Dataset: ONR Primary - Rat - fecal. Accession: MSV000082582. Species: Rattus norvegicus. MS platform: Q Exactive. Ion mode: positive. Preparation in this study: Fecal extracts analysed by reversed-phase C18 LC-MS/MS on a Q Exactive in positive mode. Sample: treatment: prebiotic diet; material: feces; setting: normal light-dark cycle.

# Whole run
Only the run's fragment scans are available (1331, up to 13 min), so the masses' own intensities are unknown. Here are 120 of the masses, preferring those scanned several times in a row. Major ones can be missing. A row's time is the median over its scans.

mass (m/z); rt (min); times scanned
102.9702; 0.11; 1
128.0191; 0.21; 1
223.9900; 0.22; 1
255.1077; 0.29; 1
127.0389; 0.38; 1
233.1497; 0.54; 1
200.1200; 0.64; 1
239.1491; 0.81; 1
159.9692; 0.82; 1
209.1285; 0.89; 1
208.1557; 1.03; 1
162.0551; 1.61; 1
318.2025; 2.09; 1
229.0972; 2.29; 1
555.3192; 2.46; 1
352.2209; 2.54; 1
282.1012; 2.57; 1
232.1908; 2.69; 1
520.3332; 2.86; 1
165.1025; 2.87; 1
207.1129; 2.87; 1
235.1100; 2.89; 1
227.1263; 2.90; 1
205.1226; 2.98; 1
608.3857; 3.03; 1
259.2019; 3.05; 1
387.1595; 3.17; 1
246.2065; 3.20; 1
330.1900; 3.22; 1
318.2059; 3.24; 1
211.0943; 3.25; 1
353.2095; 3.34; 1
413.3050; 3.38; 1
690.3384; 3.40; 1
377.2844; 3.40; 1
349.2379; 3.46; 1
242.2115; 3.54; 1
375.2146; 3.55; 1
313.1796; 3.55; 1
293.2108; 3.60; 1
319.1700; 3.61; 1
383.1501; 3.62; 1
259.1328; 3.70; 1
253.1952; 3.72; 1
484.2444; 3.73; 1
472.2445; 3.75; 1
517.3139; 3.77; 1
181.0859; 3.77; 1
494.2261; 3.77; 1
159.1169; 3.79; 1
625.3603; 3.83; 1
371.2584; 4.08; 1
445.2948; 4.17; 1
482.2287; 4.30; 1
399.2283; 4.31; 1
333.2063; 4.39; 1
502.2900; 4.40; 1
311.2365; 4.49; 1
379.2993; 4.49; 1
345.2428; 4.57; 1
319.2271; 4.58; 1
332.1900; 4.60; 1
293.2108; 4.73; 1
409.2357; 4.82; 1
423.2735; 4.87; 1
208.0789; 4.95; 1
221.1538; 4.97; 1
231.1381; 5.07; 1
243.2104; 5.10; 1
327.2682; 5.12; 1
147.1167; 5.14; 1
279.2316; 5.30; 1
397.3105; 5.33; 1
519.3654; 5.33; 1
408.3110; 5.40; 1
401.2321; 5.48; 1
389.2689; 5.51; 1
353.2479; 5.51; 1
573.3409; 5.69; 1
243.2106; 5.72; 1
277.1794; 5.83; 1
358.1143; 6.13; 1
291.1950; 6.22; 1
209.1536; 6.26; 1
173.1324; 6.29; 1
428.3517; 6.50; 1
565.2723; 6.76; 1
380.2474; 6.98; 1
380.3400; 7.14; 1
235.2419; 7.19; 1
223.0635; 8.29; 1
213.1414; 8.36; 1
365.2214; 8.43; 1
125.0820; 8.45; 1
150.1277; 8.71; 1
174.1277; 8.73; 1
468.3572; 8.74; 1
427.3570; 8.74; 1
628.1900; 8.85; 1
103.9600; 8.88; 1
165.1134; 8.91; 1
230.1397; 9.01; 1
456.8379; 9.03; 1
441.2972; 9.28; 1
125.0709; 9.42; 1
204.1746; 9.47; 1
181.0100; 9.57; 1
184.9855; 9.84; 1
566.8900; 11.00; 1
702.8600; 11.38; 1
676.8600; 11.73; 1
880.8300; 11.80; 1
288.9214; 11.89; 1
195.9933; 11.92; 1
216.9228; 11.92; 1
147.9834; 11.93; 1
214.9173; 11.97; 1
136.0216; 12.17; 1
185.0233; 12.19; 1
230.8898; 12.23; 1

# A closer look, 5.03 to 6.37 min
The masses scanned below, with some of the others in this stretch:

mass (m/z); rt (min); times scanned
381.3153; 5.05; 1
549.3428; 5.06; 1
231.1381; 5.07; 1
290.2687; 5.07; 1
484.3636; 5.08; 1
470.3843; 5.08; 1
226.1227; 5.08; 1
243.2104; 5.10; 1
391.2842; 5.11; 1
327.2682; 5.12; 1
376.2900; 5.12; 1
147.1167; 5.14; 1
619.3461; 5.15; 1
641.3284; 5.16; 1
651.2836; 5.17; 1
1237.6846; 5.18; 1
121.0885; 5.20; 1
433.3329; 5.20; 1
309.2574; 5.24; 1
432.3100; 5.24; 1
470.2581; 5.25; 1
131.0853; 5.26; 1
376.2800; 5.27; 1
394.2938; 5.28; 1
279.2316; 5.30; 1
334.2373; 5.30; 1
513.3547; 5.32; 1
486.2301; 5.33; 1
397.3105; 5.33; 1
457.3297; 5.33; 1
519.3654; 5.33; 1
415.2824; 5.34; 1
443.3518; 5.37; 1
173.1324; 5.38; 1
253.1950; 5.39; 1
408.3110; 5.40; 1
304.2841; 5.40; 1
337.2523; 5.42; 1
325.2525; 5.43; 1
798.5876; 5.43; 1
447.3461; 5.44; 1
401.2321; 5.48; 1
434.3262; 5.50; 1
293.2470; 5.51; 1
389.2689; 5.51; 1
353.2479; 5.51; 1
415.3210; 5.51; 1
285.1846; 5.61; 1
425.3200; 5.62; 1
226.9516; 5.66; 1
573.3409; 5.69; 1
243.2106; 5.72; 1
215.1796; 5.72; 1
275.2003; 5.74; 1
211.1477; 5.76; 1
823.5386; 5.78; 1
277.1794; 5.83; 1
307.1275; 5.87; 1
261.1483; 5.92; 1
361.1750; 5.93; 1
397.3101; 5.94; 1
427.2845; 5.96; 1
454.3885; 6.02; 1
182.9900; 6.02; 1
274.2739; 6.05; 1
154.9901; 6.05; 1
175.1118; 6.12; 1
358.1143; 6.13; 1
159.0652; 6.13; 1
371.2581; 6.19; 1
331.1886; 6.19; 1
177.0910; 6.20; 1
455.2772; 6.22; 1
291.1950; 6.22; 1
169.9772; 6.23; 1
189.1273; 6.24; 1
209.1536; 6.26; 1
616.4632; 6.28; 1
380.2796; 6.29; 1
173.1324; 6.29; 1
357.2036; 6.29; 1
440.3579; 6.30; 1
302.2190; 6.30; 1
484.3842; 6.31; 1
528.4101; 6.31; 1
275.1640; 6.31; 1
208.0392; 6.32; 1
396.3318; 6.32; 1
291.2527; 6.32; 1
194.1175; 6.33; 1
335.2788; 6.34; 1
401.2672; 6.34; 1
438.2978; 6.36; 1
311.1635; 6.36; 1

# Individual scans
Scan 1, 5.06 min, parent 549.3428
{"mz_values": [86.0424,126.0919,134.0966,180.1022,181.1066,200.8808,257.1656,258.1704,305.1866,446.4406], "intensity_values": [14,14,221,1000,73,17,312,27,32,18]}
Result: By mass alone: 134.0966 C9H12N+. Candidate ion formulas, none certain: C32H45N4O4+, score 0.08.

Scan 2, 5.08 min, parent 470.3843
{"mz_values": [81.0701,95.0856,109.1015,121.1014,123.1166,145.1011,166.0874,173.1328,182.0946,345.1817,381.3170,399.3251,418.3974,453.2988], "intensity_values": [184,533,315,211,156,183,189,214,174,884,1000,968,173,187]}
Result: Best ion formula, uncertain: C27H52NO5+. (p = 0.60).
Fragment ions: 399.3251: C27H43O2+ | 381.3170: C27H41O+ | 182.0946: C10H14O3+• | 173.1328: C13H17+ | 166.0874: C9H12NO2+ | 145.1011: C11H13+ | 123.1166: C9H15+ | 121.1014: C9H13+ | 109.1015: C8H13+ | 95.0856: C7H11+ | 81.0701: C6H9+

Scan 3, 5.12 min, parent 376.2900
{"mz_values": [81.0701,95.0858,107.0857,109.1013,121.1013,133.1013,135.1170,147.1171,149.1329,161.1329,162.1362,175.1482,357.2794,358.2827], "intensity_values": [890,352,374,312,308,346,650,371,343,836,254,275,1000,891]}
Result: By mass alone: 161.1329 C12H17+, 149.1329 C11H17+, 147.1171 C11H15+, 135.1170 C10H15+, 133.1013 C10H13+, 121.1013 C9H13+, 109.1013 C8H13+, 107.0857 C8H11+, 95.0858 C7H11+, 81.0701 C6H9+.

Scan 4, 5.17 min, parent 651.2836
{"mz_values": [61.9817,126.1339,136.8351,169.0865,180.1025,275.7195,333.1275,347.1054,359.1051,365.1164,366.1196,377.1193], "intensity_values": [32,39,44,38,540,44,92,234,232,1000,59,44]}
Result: Candidate ion formulas, none certain: C40H40N2NaO5+, score 0.37.

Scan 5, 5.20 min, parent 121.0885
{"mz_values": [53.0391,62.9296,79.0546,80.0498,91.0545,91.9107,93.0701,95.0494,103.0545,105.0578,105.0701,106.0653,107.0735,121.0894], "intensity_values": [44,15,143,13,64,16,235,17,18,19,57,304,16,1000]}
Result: By mass alone: 106.0653 C7H8N+, 105.0701 C8H9+, 93.0701 C7H9+, 91.0545 C7H7+, 79.0546 C6H7+, 53.0391 C4H5+.

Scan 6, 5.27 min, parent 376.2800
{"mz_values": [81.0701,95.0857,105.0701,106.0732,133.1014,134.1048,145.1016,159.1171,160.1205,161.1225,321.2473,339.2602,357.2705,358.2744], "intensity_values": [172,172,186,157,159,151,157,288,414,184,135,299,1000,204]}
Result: By mass alone: 159.1171 C12H15+, 145.1016 C11H13+, 133.1014 C10H13+, 105.0701 C8H9+, 95.0857 C7H11+, 81.0701 C6H9+.

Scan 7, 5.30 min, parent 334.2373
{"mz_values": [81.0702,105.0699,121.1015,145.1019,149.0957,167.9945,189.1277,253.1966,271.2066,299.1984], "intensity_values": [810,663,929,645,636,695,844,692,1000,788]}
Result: Tentatively CC(C)(O)c1ccc2c(c1)CCC1C(C)(C(=O)O)CCCC21C (C20H28O3, [M+NH4]+). (p = 0.64).
Structure candidates for C20H28O3 [M+NH4]+, most likely first: CC(C)(O)c1ccc2c(c1)CCC1C(C)(C(=O)O)CCCC21C: 0.64 | C=CC1(C)CCC2=C(CCC3C(C)(C(=O)O)CCCC23C)C1=O: 0.05 | CC(C)C1=CCC2C(=CCC3C(C)(C(=O)O)CCCC23C)C1=O: 0.03 | not listed: 0.28
Fragment ions: 271.2066: C19H27O+ | 253.1966: C19H25+ | 189.1277: C13H17O+ | 149.0957: C10H13O+ | 145.1019: C11H13+ | 121.1015: C9H13+ | 105.0699: C8H9+ | 81.0702: C6H9+

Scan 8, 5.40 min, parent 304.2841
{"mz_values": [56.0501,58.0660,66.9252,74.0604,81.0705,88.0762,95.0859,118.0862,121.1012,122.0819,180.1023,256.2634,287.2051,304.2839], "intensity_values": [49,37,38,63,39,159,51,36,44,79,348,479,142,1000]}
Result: Best ion formula, uncertain: C17H38NO3+. A better scan would help confirm this. (p = 0.77).
Structure candidates for C17H37NO3 [M+H]+, most likely first: N,N-bis(2-hydroxyethyl)tridecan-1-amine oxide, CCCCCCCCCCCCC[N+]([O-])(CCO)CCO: 0.37 | not listed: 0.63
Fragment ions: 304.2839: C17H38NO3+ (precursor) | 256.2634: C16H34NO+ | 122.0819: C4H12NO3+ | 121.1012: C9H13+ | 118.0862: C5H12NO2+ | 95.0859: C7H11+ | 88.0762: C4H10NO+ | 81.0705: C6H9+ | 74.0604: C3H8NO+ | 58.0660: C3H8N+ | 56.0501: C3H6N+

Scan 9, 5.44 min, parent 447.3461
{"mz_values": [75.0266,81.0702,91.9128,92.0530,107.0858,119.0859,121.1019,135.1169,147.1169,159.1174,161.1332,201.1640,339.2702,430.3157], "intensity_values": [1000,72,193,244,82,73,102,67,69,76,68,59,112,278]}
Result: By mass alone: 161.1332 C12H17+, 159.1174 C12H15+, 147.1169 C11H15+, 135.1169 C10H15+, 121.1019 C9H13+, 119.0859 C9H11+, 107.0858 C8H11+, 81.0702 C6H9+.

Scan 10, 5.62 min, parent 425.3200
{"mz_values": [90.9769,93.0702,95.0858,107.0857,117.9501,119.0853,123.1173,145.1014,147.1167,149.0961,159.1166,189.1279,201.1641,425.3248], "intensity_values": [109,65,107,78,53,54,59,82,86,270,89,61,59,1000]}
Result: By mass alone: 159.1166 C12H15+, 147.1167 C11H15+, 145.1014 C11H13+, 123.1173 C9H15+, 119.0853 C9H11+, 107.0857 C8H11+, 95.0858 C7H11+, 93.0702 C7H9+.

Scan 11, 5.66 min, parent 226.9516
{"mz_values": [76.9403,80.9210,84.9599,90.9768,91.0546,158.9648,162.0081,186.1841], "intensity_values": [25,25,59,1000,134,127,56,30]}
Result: Likely salt cluster ion. (p = 0.80)

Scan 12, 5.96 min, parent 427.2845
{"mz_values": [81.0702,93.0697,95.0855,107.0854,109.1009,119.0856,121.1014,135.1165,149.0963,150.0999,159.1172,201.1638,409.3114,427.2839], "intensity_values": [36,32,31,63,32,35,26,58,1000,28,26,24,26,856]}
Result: Best ion formula, uncertain: C27H39O4+. (p = 0.73).
Fragment ions: 427.2839: C27H39O4+ (precursor) | 149.0963: C10H13O+ | 135.1165: C10H15+ | 107.0854: C8H11+

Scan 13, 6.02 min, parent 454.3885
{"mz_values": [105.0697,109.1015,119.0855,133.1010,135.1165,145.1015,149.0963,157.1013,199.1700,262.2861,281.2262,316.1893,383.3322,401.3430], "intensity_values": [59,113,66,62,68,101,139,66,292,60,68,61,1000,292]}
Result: [M+NH4]+ of C27H48O4; a weak lead is 5beta-cholestane-3alpha,7alpha,12alpha,26-tetrol, CC(CO)CCCC(C)C1CCC2C3C(O)CC4CC(O)CCC4(C)C3CC(O)C12C or something close to it. (p = 0.58).
Structure candidates for C27H48O4 [M+NH4]+, most likely first: 5beta-cholestane-3alpha,7alpha,12alpha,26-tetrol, CC(CO)CCCC(C)C1CCC2C3C(O)CC4CC(O)CCC4(C)C3CC(O)C12C: 0.14 | 5beta-Cholestane-3alpha,7alpha,12alpha,23-tetrol, CC(C)CC(O)CC(C)C1CCC2C3C(O)CC4CC(O)CCC4(C)C3CC(O)C12C: 0.06 | 5beta-cholestane-3alpha,7alpha,12alpha,24-tetrol, CC(C)C(O)CCC(C)C1CCC2C3C(O)CC4CC(O)CCC4(C)C3CC(O)C12C: 0.05 | CCC1C(O)C2C(CC(O)C3(C)C(C(C)CC(C)CO)CCC23)C2(C)CCC(O)CC12: 0.04 | Cholestane-3,7,12,25-tetrol, CC(CCCC(C)(C)O)C1CCC2C3C(O)CC4CC(O)CCC4(C)C3CC(O)C12C: 0.03 | not listed: 0.68
Fragment ions: 401.3430: C27H45O2+ | 383.3322: C27H43O+ | 199.1700: C12H23O2+ | 157.1013: C12H13+ | 149.0963: C10H13O+ | 145.1015: C11H13+ | 135.1165: C10H15+ | 133.1010: C10H13+ | 119.0855: C9H11+ | 109.1015: C8H13+ | 105.0697: C8H9+

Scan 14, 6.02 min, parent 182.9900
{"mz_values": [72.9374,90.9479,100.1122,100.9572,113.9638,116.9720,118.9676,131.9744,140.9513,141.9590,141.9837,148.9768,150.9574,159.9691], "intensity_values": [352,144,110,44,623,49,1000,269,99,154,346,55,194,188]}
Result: Likely inorganic or metal-containing ion. (p = 0.80)

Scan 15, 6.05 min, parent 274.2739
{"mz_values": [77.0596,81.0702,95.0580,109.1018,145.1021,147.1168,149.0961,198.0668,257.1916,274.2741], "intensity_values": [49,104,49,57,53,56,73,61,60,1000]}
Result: Best ion formula, uncertain: C16H36NO2+.

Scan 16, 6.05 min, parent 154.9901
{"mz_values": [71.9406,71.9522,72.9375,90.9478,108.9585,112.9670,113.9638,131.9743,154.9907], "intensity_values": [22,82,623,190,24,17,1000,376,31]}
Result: Likely inorganic or metal-containing ion. (p = 0.80)

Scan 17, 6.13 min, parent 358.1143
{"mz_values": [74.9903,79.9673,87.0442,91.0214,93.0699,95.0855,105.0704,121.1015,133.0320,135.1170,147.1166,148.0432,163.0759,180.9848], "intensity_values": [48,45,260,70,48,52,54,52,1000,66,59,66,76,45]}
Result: Candidate ion formulas, none certain: C16H24NO4S2+, score 0.83. If right, neutral C16H23NO4S2, [M+H]+. Assuming C16H24NO4S2+: fragments: 163.0759 C10H11O2+, 148.0432 C5H10NO2S+, 147.1166 C11H15+, 135.1170 C10H15+, 133.0320 C5H9O2S+, 121.1015 C9H13+, 105.0704 C8H9+, 95.0855 C7H11+, 93.0699 C7H9+, 91.0214 C3H7OS+, 87.0442 C4H7O2+, 74.9903 C2H3OS+.

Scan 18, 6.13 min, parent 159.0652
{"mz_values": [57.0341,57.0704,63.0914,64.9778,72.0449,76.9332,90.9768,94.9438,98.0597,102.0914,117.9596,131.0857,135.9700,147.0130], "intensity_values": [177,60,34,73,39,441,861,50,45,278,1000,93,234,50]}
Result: Best ion formula, uncertain: C7H11O4+. Some main peaks are unassigned, so the spectrum may be mixed.

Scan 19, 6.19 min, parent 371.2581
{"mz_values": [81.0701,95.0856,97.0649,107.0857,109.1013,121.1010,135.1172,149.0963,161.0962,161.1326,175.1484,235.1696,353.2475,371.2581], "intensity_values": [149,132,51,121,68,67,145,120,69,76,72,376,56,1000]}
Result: Likely 3-oxochola-4,6-dien-24-oate, CC(CCC(=O)O)C1CCC2C3C=CC4=CC(=O)CCC4(C)C3CCC12C (C24H34O3, [M+H]+). (p = 0.86). Class: Steroids and steroid derivatives.
Structure candidates for C24H34O3 [M+H]+, most likely first: 3-oxochola-4,6-dien-24-oate, CC(CCC(=O)O)C1CCC2C3C=CC4=CC(=O)CCC4(C)C3CCC12C: 0.86 | not listed: 0.14
Fragment ions: 371.2581: C24H35O3+ (precursor) | 353.2475: C24H33O2+ | 235.1696: C15H23O2+ | 175.1484: C13H19+ | 161.1326: C12H17+ | 161.0962: C11H13O+ | 149.0963: C10H13O+ | 135.1172: C10H15+ | 121.1010: C9H13+ | 109.1013: C8H13+ | 107.0857: C8H11+ | 97.0649: C6H9O+ | 95.0856: C7H11+ | 81.0701: C6H9+

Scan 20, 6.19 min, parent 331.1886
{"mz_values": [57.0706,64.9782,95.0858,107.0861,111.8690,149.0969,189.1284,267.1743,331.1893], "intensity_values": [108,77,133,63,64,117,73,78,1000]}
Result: Best ion formula, uncertain: C20H27O4+. A better scan would help confirm this. (p = 0.75).
Fragment ions: 331.1893: C20H27O4+ (precursor) | 267.1743: C19H23O+ | 189.1284: C13H17O+ | 149.0969: C10H13O+ | 107.0861: C8H11+ | 95.0858: C7H11+ | 57.0706: C4H9+

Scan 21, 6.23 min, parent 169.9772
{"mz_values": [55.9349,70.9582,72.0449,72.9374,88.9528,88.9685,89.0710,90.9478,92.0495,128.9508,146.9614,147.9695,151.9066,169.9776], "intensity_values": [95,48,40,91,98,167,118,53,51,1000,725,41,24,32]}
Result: Likely inorganic or metal-containing ion. (p = 0.80)

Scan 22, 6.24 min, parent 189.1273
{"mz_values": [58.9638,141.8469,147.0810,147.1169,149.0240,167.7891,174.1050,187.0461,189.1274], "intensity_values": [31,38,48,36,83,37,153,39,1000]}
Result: Best ion formula, uncertain: C13H17O+. (p = 0.71).
Structure candidates for C13H16O [M+H]+, most likely first: 2,6,7,8-tetramethyl-2H-chromene, Cc1cc2c(c(C)c1C)OC(C)C=C2: 0.22 | 4-cyclopentylidene-2,6-dimethylcyclohexa-2,5-dien-1-one, CC1=CC(=C2CCCC2)C=C(C)C1=O: 0.08 | 6-methoxy-5,8-dimethylidene-1,2,3,4-tetrahydronaphthalene, C=c1cc(OC)c(=C)c2c1CCCC2: 0.07 | not listed: 0.63
Fragment ions: 189.1274: C13H17O+ (precursor) | 174.1050: C12H14O+• | 147.1169: C11H15+ | 147.0810: C10H11O+

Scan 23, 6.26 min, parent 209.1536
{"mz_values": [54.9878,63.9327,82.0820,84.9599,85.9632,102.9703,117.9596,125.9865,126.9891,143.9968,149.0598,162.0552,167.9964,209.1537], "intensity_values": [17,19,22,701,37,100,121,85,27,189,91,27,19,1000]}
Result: The ion is C13H21O2+. A better scan would help confirm this. Some main peaks are unassigned, so the spectrum may be mixed.

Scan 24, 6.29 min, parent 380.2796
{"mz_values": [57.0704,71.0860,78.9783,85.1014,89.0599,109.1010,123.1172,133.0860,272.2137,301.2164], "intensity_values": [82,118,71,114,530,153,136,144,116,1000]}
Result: Likely formula C22H34O4 ([M+NH4]+, ion C22H38NO4+). (p = 0.85).
Structure candidates for C22H34O4 [M+NH4]+, most likely first: CC12CCC3C(CCC4C(C)(C(=O)OCCO)CCCC34C)(CC1=O)C2: 0.16 | CC(=O)OC1CC23CCC4C(C)(C(=O)O)CCCC4(C)C2CCC1(C)C3: 0.07 | Dimethyl ent-16alpha-kaurane-17,19-dioate, COC(=O)C1CC23CCC4C(C)(C(=O)OC)CCCC4(C)C2CCC1C3: 0.04 | not listed: 0.73
Fragment ions: 301.2164: C20H29O2+ | 272.2137: C19H28O+• | 123.1172: C9H15+ | 109.1010: C8H13+ | 85.1014: C6H13+ | 71.0860: C5H11+ | 57.0704: C4H9+

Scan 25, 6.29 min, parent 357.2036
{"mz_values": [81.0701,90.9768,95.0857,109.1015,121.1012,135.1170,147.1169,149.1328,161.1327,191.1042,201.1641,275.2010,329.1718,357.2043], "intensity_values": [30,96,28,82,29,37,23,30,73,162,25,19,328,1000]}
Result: Likely formula C20H30O4 ([M+Na]+, ion C20H30NaO4+). A better scan would help confirm this. (p = 0.72).
Fragment ions: 357.2043: C20H30NaO4+ (precursor) | 329.1718: C18H26NaO4+ | 275.2010: C18H27O2+ | 201.1641: C15H21+ | 191.1042: C10H16NaO2+ | 161.1327: C12H17+ | 149.1328: C11H17+ | 147.1169: C11H15+ | 135.1170: C10H15+ | 121.1012: C9H13+ | 109.1015: C8H13+ | 95.0857: C7H11+ | 81.0701: C6H9+

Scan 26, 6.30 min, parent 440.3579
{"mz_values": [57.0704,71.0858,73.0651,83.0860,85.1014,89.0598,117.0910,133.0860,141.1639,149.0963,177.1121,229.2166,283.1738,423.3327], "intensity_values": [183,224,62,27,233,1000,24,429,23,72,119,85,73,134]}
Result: [M+NH4]+ of C22H46O7; a weak lead is CCCCCCCCCCOCCOCCOCCOCCOCCOCCO or something close to it. (p = 0.64). Class: Organooxygen compounds.
Fragment ions: 423.3327: C22H47O7+ | 229.2166: C14H29O2+ | 177.1121: C8H17O4+ | 149.0963: C10H13O+ | 133.0860: C6H13O3+ | 89.0598: C4H9O2+ | 85.1014: C6H13+ | 73.0651: C4H9O+ | 71.0858: C5H11+ | 57.0704: C4H9+

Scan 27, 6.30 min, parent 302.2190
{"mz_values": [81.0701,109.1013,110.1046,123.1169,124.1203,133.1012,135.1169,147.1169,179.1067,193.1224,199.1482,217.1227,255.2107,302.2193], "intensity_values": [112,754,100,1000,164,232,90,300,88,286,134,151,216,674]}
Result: Best ion formula, uncertain: C20H29O2+. The selected precursor is its M+1 isotope peak. (p = 0.88)

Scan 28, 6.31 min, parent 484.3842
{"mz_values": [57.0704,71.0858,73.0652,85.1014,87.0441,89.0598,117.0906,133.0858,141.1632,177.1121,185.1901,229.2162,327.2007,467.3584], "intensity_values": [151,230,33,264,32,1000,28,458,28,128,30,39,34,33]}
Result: [M+NH4]+ of C24H50O8; a weak lead is CCCCCCCCCCOCCOCCOCCOCCOCCOCCOCCO or something close to it. (p = 0.67).
Fragment ions: 177.1121: C8H17O4+ | 133.0858: C6H13O3+ | 89.0598: C4H9O2+ | 85.1014: C6H13+ | 71.0858: C5H11+ | 57.0704: C4H9+

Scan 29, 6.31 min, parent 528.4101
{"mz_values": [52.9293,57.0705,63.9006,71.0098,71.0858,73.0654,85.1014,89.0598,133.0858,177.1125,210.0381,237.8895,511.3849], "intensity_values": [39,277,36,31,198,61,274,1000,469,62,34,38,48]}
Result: Likely CCCCCCCCCCOCCOCCOCCOCCOCCOCCOCCOCCO or a close isomer (C26H54O9, [M+NH4]+). (p = 0.70).
Fragment ions: 511.3849: C26H55O9+ | 177.1125: C8H17O4+ | 133.0858: C6H13O3+ | 89.0598: C4H9O2+ | 85.1014: C6H13+ | 73.0654: C4H9O+ | 71.0858: C5H11+ | 57.0705: C4H9+

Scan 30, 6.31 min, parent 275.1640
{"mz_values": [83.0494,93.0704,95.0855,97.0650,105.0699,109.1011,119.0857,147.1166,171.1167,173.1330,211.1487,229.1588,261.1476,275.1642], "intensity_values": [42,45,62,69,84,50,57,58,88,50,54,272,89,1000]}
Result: Likely formula C17H22O3 ([M+H]+, ion C17H23O3+). (p = 0.82).
Structure candidates for C17H22O3 [M+H]+, most likely first: CC12CCCC3(OC1=O)C2CC=C1CC(=O)CCC13C: 0.23 | CC12CCC(=O)C=C1CCC1C2=CCCC1(C)C(=O)O: 0.10 | not listed: 0.67
Fragment ions: 275.1642: C17H23O3+ (precursor) | 229.1588: C16H21O+ | 211.1487: C16H19+ | 173.1330: C13H17+ | 171.1167: C13H15+ | 147.1166: C11H15+ | 119.0857: C9H11+ | 109.1011: C8H13+ | 105.0699: C8H9+ | 97.0650: C6H9O+ | 95.0855: C7H11+ | 93.0704: C7H9+ | 83.0494: C5H7O+

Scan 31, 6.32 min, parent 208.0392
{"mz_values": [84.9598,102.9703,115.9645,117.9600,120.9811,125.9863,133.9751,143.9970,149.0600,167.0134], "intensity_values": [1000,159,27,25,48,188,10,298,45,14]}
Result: Probably not a sample metabolite as such: calcium adduct ion, CaC7H10N3O2+. (p = 0.80)

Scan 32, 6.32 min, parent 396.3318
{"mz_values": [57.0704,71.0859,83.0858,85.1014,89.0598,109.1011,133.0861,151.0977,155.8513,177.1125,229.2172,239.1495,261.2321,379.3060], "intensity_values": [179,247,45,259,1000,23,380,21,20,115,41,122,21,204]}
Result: [M+NH4]+ of C20H42O6; a weak lead is 2-[2-[2-[2-(2-decoxyethoxy)ethoxy]ethoxy]ethoxy]ethanol, CCCCCCCCCCOCCOCCOCCOCCOCCO or something close to it. (p = 0.52).
Fragment ions: 379.3060: C20H43O6+ | 239.1495: C10H23O6+ | 177.1125: C8H17O4+ | 133.0861: C6H13O3+ | 89.0598: C4H9O2+ | 85.1014: C6H13+ | 83.0858: C6H11+ | 71.0859: C5H11+ | 57.0704: C4H9+

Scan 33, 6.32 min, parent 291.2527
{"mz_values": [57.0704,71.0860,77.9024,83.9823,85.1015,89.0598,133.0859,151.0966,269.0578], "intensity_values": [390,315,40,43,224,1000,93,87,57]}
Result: Likely 2-[2-(2-decoxyethoxy)ethoxy]ethanol, CCCCCCCCCCOCCOCCOCCO or a close isomer (C16H34O4, [M+H]+). (p = 0.73). Class: Organooxygen compounds.
Fragment ions: 151.0966: C6H15O4+ | 85.1015: C6H13+ | 71.0860: C5H11+ | 57.0704: C4H9+

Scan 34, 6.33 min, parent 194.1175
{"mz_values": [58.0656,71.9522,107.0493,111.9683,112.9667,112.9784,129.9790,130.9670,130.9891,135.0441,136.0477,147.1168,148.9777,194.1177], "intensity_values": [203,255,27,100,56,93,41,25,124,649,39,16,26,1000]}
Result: Likely formula C11H16NO2 ([M]+, ion C11H16NO2+). (p = 0.81).
Structure candidates for C11H16NO2 [M]+, most likely first: (4-carboxyphenyl)methyl-trimethylazanium, C[N+](C)(C)Cc1ccc(C(=O)O)cc1: 0.48 | (3-carboxyphenyl)methyl-trimethylazanium, C[N+](C)(C)Cc1cccc(C(=O)O)c1: 0.03 | not listed: 0.49
Fragment ions: 194.1177: C11H16NO2+ (precursor) | 135.0441: C8H7O2+ | 107.0493: C7H7O+ | 58.0656: C3H8N+

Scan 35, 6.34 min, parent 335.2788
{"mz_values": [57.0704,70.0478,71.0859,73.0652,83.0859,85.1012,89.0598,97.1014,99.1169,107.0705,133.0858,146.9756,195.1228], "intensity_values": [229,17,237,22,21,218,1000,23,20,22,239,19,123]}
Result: [M+H]+ of C18H38O5; a weak lead is 2-[2-[2-(2-decoxyethoxy)ethoxy]ethoxy]ethanol, CCCCCCCCCCOCCOCCOCCOCCO or something close to it. (p = 0.70). Class: Organooxygen compounds.
Fragment ions: 195.1228: C8H19O5+ | 85.1012: C6H13+ | 71.0859: C5H11+ | 57.0704: C4H9+

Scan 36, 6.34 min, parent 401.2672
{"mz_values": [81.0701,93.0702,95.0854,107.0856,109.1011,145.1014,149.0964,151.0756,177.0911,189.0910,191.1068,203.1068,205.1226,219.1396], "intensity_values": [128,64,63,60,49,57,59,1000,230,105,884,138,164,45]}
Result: Tentatively 11'-carboxy-gamma-tocotrienol, CC(=CCCC1(C)CCc2cc(O)c(C)c(C)c2O1)CCC=C(C)CCC(=O)O (C25H36O4, [M+H]+). (p = 0.57). Class: Prenol lipids.
Structure candidates for C25H36O4 [M+H]+, most likely first: 11'-carboxy-gamma-tocotrienol, CC(=CCCC1(C)CCc2cc(O)c(C)c(C)c2O1)CCC=C(C)CCC(=O)O: 0.57 | not listed: 0.43
Fragment ions: 205.1226: C13H17O2+ | 203.1068: C13H15O2+ | 191.1068: C12H15O2+ | 189.0910: C12H13O2+ | 177.0911: C11H13O2+ | 151.0756: C9H11O2+ | 149.0964: C10H13O+ | 145.1014: C11H13+ | 109.1011: C8H13+ | 107.0856: C8H11+ | 95.0854: C7H11+ | 93.0702: C7H9+ | 81.0701: C6H9+

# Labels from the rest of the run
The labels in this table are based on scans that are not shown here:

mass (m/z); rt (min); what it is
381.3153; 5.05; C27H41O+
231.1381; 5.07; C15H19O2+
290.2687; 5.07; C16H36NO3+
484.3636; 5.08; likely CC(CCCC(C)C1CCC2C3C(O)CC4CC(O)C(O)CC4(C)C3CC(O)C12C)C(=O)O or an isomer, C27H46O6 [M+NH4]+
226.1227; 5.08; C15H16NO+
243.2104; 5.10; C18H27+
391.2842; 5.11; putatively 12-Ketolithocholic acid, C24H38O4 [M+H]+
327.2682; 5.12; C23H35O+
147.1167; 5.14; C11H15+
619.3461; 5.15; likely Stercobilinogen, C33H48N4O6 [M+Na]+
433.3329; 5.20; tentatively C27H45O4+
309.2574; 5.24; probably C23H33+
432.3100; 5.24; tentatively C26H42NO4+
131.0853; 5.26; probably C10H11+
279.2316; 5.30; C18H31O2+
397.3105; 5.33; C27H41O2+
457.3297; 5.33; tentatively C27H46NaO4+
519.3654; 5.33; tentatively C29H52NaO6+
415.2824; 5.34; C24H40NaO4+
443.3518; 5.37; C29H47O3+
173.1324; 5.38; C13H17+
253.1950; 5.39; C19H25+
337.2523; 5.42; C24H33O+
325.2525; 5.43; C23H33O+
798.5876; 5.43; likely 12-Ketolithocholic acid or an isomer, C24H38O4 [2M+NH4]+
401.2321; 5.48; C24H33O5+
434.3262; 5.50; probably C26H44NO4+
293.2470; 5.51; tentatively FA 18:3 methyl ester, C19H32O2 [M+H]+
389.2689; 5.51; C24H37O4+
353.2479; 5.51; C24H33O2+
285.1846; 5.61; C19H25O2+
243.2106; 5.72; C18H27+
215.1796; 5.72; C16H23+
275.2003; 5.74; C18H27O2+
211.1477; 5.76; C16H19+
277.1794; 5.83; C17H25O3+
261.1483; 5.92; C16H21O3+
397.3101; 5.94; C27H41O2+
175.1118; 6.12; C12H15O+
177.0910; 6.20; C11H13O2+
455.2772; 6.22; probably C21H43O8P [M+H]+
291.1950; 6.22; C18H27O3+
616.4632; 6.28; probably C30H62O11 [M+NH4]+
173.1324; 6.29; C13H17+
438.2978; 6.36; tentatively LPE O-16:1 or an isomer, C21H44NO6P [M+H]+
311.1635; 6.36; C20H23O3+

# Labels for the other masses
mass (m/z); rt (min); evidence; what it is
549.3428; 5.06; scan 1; unlabelled
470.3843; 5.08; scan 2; tentatively C27H52NO5+
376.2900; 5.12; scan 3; unlabelled
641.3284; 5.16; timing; probably [M+2Na-H]+ of the molecule that gives 619.3461 (likely Stercobilinogen)
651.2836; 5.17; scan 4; unlabelled
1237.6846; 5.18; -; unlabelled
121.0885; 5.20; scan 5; unlabelled
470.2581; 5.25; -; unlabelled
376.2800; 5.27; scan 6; unlabelled
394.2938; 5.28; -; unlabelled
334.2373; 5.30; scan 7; tentatively CC(C)(O)c1ccc2c(c1)CCC1C(C)(C(=O)O)CCCC21C, C20H28O3 [M+NH4]+
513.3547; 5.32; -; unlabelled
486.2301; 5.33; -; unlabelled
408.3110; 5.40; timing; probably [M+NH4]+ of the molecule that gives 798.5876 (likely 12-Ketolithocholic acid or an isomer)
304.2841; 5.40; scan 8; tentatively C17H38NO3+
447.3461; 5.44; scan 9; unlabelled
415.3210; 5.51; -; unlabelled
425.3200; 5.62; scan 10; unlabelled
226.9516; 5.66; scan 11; probably a salt cluster ion
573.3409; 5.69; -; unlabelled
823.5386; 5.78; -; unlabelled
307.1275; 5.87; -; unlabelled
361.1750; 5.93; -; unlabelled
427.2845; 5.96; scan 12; tentatively C27H39O4+
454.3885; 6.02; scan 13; tentatively 5beta-cholestane-3alpha,7alpha,12alpha,26-tetrol or an isomer, C27H48O4 [M+NH4]+
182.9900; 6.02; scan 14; probably an inorganic or metal-containing ion
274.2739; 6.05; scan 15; tentatively C16H36NO2+
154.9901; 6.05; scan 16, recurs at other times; probably an inorganic or metal-containing ion (perhaps background, or a peak's tail)
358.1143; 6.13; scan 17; unlabelled
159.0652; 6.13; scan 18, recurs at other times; tentatively C7H11O4+ (the spectrum may be mixed) (perhaps background, or a peak's tail)
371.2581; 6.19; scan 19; likely 3-oxochola-4,6-dien-24-oate, C24H34O3 [M+H]+
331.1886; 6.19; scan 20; tentatively C20H27O4+
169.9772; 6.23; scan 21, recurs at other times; probably an inorganic or metal-containing ion (perhaps background, or a peak's tail)
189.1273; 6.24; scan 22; tentatively C13H17O+
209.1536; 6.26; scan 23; probably C13H21O2+ (the spectrum may be mixed)
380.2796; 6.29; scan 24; probably C22H34O4 [M+NH4]+
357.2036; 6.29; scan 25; probably C20H30O4 [M+Na]+
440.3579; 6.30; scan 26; tentatively CCCCCCCCCCOCCOCCOCCOCCOCCOCCO or an isomer, C22H46O7 [M+NH4]+, usually a lab contaminant
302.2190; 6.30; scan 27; perhaps an isotope peak of C20H29O2+
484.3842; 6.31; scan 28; tentatively CCCCCCCCCCOCCOCCOCCOCCOCCOCCOCCO or an isomer, C24H50O8 [M+NH4]+, usually a lab contaminant
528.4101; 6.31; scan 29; likely CCCCCCCCCCOCCOCCOCCOCCOCCOCCOCCOCCO or an isomer, C26H54O9 [M+NH4]+, usually a lab contaminant
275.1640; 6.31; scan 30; probably C17H22O3 [M+H]+
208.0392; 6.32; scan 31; probably a calcium adduct ion
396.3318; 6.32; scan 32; tentatively 2-[2-[2-[2-(2-decoxyethoxy)ethoxy]ethoxy]ethoxy]ethanol or an isomer, C20H42O6 [M+NH4]+, usually a lab contaminant
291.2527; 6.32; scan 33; likely 2-[2-(2-decoxyethoxy)ethoxy]ethanol or an isomer, C16H34O4 [M+H]+, usually a lab contaminant
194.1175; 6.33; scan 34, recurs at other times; probably C11H16NO2 [M]+ (perhaps background, or a peak's tail)
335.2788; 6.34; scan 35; tentatively 2-[2-[2-(2-decoxyethoxy)ethoxy]ethoxy]ethanol or an isomer, C18H38O5 [M+H]+, usually a lab contaminant
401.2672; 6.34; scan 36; tentatively 11'-carboxy-gamma-tocotrienol, C25H36O4 [M+H]+

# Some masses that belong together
- At 5.15 min, 2 masses probably come from one molecule, likely Stercobilinogen (C33H48N4O6): 619.3461 [M+Na]+ and 641.3284 [M+2Na-H]+.
- At 5.43 min, 2 masses probably come from one molecule, likely 12-Ketolithocholic acid or an isomer (C24H38O4): 798.5876 [2M+NH4]+ and 408.3110 [M+NH4]+.